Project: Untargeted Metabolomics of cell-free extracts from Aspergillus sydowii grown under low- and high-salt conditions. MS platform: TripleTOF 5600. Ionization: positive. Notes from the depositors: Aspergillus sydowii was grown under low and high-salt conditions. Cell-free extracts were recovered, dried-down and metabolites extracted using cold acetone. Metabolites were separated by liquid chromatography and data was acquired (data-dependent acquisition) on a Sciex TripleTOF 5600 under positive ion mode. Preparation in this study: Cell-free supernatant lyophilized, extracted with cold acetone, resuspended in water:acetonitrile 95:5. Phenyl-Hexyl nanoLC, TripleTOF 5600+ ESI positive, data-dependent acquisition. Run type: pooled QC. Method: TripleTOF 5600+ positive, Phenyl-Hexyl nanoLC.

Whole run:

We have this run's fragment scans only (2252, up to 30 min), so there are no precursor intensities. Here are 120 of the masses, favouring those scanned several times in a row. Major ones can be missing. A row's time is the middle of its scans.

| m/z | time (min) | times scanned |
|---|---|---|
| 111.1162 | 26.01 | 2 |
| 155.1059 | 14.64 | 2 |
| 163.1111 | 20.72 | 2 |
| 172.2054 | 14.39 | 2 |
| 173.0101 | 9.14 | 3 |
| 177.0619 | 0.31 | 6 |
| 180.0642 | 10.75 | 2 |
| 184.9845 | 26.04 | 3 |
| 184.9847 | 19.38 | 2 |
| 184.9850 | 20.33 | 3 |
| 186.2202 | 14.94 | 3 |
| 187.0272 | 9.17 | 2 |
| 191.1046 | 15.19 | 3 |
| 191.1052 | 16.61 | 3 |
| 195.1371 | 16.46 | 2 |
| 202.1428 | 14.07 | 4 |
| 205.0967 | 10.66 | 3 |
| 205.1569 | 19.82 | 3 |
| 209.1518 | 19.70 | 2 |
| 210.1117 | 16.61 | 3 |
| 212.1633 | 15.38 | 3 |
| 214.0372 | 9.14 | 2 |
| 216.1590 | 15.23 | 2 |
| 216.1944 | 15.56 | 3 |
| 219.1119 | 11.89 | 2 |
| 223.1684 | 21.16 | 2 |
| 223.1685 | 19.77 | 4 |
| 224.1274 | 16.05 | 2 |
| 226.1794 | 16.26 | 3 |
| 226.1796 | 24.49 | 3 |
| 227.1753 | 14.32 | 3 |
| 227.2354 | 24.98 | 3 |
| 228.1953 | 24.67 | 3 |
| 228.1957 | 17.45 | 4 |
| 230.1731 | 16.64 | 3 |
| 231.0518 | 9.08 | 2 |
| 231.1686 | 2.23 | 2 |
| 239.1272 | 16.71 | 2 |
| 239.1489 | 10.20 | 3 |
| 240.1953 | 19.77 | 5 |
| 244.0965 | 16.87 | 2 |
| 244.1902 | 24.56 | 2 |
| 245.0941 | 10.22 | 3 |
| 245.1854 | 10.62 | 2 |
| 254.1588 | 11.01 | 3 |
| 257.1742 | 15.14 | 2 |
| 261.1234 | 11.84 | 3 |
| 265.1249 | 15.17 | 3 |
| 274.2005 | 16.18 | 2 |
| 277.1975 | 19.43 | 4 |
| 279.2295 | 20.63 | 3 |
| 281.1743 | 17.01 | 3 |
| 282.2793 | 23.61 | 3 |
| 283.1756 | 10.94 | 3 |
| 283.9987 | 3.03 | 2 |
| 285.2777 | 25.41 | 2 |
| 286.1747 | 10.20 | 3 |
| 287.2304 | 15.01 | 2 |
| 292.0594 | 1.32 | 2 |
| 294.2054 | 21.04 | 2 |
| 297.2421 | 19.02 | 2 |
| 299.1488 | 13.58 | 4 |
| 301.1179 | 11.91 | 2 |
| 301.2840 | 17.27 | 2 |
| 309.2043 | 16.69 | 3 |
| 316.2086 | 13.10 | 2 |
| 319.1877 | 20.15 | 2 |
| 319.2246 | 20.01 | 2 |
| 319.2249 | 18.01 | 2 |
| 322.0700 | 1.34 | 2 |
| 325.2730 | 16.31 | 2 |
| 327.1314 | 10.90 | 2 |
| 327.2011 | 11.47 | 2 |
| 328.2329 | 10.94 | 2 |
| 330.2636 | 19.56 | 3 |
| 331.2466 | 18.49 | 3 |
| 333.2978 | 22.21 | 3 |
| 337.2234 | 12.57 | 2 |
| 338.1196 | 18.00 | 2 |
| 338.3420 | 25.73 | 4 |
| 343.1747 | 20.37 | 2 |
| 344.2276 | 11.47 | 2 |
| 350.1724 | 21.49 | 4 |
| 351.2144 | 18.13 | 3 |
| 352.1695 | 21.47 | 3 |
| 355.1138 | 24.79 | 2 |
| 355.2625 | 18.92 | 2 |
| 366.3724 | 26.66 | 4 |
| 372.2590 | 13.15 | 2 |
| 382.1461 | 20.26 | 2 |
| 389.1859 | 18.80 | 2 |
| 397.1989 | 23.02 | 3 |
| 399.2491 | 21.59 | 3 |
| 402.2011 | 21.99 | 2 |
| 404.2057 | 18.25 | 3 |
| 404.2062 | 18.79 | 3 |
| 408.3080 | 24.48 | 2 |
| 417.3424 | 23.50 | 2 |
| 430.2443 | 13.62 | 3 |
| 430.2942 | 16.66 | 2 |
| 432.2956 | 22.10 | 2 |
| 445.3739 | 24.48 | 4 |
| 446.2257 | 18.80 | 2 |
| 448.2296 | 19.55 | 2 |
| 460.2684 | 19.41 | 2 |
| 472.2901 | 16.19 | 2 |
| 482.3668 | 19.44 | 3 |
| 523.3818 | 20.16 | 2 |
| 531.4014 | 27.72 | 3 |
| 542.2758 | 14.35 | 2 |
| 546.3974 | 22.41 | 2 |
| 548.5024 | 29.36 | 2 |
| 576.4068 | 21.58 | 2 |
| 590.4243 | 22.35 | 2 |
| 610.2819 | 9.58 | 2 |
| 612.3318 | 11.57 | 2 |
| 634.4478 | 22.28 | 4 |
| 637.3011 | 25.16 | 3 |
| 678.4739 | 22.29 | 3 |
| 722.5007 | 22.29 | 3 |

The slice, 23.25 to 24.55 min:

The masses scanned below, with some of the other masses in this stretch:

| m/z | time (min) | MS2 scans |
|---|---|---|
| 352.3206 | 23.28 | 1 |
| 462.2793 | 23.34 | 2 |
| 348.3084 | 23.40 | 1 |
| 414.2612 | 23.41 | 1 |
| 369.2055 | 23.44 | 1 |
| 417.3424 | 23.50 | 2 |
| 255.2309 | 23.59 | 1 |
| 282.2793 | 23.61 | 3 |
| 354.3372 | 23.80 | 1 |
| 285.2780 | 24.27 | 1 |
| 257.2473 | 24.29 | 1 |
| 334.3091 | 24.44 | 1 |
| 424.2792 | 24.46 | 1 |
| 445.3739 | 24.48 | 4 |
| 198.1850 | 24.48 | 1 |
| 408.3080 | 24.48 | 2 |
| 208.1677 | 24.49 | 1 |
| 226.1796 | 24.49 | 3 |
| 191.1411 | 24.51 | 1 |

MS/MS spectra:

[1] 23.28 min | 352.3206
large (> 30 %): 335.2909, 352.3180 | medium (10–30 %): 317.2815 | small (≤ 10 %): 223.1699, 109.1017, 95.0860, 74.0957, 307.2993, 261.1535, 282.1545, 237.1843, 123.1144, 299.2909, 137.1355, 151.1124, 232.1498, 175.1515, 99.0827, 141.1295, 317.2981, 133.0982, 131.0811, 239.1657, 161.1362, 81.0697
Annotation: Tentative composition C22H42NO2+. This scan alone may not settle the call.

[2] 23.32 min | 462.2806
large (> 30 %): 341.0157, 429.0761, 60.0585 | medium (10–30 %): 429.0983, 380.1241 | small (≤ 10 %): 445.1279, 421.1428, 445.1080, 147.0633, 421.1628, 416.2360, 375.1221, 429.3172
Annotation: Reads as siloxane background ion. This scan alone may not settle the call.

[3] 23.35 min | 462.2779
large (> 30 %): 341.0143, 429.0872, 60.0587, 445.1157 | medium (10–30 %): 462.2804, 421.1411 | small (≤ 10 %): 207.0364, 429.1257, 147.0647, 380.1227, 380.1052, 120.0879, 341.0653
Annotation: Reads as siloxane background ion.

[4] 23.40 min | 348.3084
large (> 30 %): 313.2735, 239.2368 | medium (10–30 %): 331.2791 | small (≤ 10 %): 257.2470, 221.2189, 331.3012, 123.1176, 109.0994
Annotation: Tentative composition C19H42NO4+. This ion alone may not settle the call.
Assigned peaks: m/z 239.2368 C16H31O+ | m/z 257.2470 C16H33O2+ loss of C3H9NO2 | m/z 313.2735 C19H37O3+ loss of H2O + NH3

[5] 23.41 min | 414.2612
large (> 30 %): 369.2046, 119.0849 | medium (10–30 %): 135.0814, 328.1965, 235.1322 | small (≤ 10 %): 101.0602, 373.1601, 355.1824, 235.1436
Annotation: Precursor loses C2H7N to 369.2046. Fragments with one fitting formula: 135.0814 C9H11O+. No formula scored well. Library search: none.

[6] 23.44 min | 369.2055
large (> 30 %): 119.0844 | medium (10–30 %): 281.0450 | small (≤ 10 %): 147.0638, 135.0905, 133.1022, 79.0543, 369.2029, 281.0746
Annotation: Tentative composition C23H29O4+.
Assigned peaks: m/z 119.0844 C9H11+ | m/z 369.2029 C23H29O4+ (precursor)

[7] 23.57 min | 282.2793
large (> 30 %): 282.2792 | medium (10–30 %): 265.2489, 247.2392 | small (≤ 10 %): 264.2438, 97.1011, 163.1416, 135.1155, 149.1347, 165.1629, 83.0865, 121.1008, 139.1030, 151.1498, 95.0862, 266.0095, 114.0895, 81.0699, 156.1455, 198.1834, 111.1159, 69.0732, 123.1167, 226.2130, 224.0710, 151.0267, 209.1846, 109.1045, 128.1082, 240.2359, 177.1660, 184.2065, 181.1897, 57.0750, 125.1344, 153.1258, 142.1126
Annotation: Ion formula C18H36NO+; adduct and structure open.

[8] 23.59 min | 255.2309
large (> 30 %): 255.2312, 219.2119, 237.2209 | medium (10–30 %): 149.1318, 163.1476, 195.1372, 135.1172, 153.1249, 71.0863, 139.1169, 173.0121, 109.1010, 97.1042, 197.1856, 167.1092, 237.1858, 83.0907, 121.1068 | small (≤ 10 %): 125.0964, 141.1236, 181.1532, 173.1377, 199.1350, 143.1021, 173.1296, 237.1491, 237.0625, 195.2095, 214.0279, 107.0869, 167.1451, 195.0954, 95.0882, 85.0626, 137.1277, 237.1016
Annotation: Ion formula C16H31O2+; adduct and structure open.

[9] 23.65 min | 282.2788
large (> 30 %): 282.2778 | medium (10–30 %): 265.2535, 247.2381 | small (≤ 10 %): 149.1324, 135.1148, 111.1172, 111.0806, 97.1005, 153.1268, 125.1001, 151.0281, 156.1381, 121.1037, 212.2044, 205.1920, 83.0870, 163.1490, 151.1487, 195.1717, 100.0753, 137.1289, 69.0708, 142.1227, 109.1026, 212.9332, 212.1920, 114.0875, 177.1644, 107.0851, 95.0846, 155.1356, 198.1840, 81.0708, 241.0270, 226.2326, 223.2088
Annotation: Ion formula C18H36NO+; adduct and structure open. This scan alone may not settle the call.
Assigned peaks: m/z 69.0708 C5H9+ | m/z 81.0708 C6H9+ | m/z 95.0846 C7H11+ loss of C11H25NO | m/z 97.1005 C7H13+ loss of C11H23NO | m/z 100.0753 C5H10NO+ loss of C13H26 | m/z 107.0851 C8H11+ | m/z 111.0806 C7H11O+ loss of C11H25N | m/z 111.1172 C8H15+ loss of C10H21NO | m/z 142.1227 C8H16NO+ loss of C10H20 | m/z 149.1324 C11H17+ | m/z 151.1487 C11H19+ loss of C7H17NO | m/z 153.1268 C10H17O+ loss of C8H19N | m/z 156.1381 C9H18NO+ loss of C9H18 | m/z 198.1840 C12H24NO+ loss of C6H12 | m/z 265.2535 C18H33O+ loss of NH3 | m/z 282.2778 C18H36NO+ (precursor)

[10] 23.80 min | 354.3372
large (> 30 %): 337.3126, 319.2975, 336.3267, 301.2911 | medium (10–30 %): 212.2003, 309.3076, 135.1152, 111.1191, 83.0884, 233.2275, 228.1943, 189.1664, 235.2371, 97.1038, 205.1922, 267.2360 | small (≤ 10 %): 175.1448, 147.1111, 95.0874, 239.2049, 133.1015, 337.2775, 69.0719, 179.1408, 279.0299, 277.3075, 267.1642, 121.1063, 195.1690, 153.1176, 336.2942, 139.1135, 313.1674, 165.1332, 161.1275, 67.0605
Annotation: Precursor loses NH3 to 337.3126, H2O to 336.3267. Ranked ion formulas (unconfirmed): C22H44NO2+, score 0.93. The first would be C22H43NO2 as [M+H]+. Under C22H44NO2+: assigned ions: 337.3126 C22H41O2+, 336.3267 C22H42NO+, 319.2975 C22H39O+, 301.2911 C22H37+, 228.1943 C13H26NO2+, 212.2003 C13H26NO+, 133.1015 C10H13+. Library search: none.

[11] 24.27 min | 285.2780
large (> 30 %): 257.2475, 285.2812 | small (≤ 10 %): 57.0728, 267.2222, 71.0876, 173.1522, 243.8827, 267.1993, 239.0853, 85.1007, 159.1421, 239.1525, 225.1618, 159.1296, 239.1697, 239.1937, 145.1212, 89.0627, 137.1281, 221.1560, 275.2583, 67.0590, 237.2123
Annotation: [M+H]+ of C18H36O2; a weak lead is ethyl hexadecanoate, CCCCCCCCCCCCCCCC(=O)OCC or something close to it. Likely class: Fatty Acyls.
Assigned peaks: m/z 85.1007 C6H13+ | m/z 173.1522 C10H21O2+ loss of C8H16 | m/z 257.2475 C16H33O2+ loss of C2H4 | m/z 285.2812 C18H37O2+ (precursor)

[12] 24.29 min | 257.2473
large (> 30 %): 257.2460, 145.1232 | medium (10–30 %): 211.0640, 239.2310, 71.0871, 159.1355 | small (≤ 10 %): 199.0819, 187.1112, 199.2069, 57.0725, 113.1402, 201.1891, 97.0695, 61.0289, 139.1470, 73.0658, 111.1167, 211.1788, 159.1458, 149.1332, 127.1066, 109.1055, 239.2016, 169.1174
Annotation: Ion C16H33O2+, likely [M+H]+ of C16H32O2; structure open.

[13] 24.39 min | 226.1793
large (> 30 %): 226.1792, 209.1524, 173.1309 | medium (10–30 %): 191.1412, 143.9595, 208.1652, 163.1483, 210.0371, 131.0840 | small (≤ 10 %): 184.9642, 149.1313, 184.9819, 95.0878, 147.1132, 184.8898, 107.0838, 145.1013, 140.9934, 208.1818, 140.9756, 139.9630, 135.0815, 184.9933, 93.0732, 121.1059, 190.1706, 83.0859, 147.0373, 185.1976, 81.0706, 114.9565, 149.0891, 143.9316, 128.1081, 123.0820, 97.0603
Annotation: Ion formula C13H24NO2+; adduct and structure open. This scan alone may not settle the call.

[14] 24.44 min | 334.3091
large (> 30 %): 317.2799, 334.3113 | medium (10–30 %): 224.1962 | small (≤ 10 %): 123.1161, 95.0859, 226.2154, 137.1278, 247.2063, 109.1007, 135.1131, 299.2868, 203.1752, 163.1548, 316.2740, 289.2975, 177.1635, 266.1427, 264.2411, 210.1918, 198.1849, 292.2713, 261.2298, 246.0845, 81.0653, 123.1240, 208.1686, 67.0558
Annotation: Tentative composition C22H40NO+. The call may need more than this one scan.

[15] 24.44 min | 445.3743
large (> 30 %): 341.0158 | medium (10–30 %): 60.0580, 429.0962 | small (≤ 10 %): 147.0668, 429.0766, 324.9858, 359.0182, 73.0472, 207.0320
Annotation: Reads as siloxane background ion.

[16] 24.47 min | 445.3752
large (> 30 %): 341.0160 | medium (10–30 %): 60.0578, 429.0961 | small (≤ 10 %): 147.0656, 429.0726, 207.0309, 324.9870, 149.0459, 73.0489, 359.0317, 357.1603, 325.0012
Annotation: Reads as siloxane background ion.

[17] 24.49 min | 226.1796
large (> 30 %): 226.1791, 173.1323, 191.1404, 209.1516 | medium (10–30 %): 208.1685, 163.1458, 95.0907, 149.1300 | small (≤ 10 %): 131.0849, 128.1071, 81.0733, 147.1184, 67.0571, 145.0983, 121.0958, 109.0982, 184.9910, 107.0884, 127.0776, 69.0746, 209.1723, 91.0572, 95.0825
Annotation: Ion formula C13H24NO2+; adduct and structure open. This scan alone may not settle the call.

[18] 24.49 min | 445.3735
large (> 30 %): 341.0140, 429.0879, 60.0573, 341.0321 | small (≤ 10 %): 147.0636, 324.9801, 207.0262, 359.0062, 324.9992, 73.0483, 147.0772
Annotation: Reads as siloxane background ion.

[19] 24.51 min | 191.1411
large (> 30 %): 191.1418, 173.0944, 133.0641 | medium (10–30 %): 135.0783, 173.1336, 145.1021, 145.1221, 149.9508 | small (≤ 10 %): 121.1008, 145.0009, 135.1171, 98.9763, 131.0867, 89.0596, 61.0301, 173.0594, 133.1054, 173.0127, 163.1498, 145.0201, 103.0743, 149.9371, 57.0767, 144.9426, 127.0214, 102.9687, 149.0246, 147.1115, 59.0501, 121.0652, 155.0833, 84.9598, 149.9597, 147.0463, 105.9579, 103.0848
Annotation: Tentative composition C13H19O+. May be an in-source fragment.

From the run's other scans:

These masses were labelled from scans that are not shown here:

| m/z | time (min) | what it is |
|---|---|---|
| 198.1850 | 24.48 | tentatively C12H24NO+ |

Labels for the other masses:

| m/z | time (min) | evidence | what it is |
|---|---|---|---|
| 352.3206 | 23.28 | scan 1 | tentatively C22H42NO2+ |
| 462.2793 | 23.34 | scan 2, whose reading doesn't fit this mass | no label |
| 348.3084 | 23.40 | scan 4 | tentatively C19H42NO4+ |
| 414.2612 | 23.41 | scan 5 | no label |
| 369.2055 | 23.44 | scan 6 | tentatively C23H29O4+ |
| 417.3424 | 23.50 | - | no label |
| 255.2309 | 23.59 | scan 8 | probably C16H31O2+ |
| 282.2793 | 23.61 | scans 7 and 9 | probably C18H36NO+ |
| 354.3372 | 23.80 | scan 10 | no label |
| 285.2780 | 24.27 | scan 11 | tentatively ethyl hexadecanoate or an isomer, C18H36O2 [M+H]+ |
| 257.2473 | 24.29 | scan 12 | probably C16H32O2 [M+H]+ |
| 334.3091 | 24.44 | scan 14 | tentatively C22H40NO+ |
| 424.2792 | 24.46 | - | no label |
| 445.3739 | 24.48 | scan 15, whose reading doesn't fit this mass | no label |
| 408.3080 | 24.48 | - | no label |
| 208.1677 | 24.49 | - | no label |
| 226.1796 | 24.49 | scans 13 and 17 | probably C13H24NO2+ |
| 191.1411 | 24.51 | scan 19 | tentatively C13H19O+ |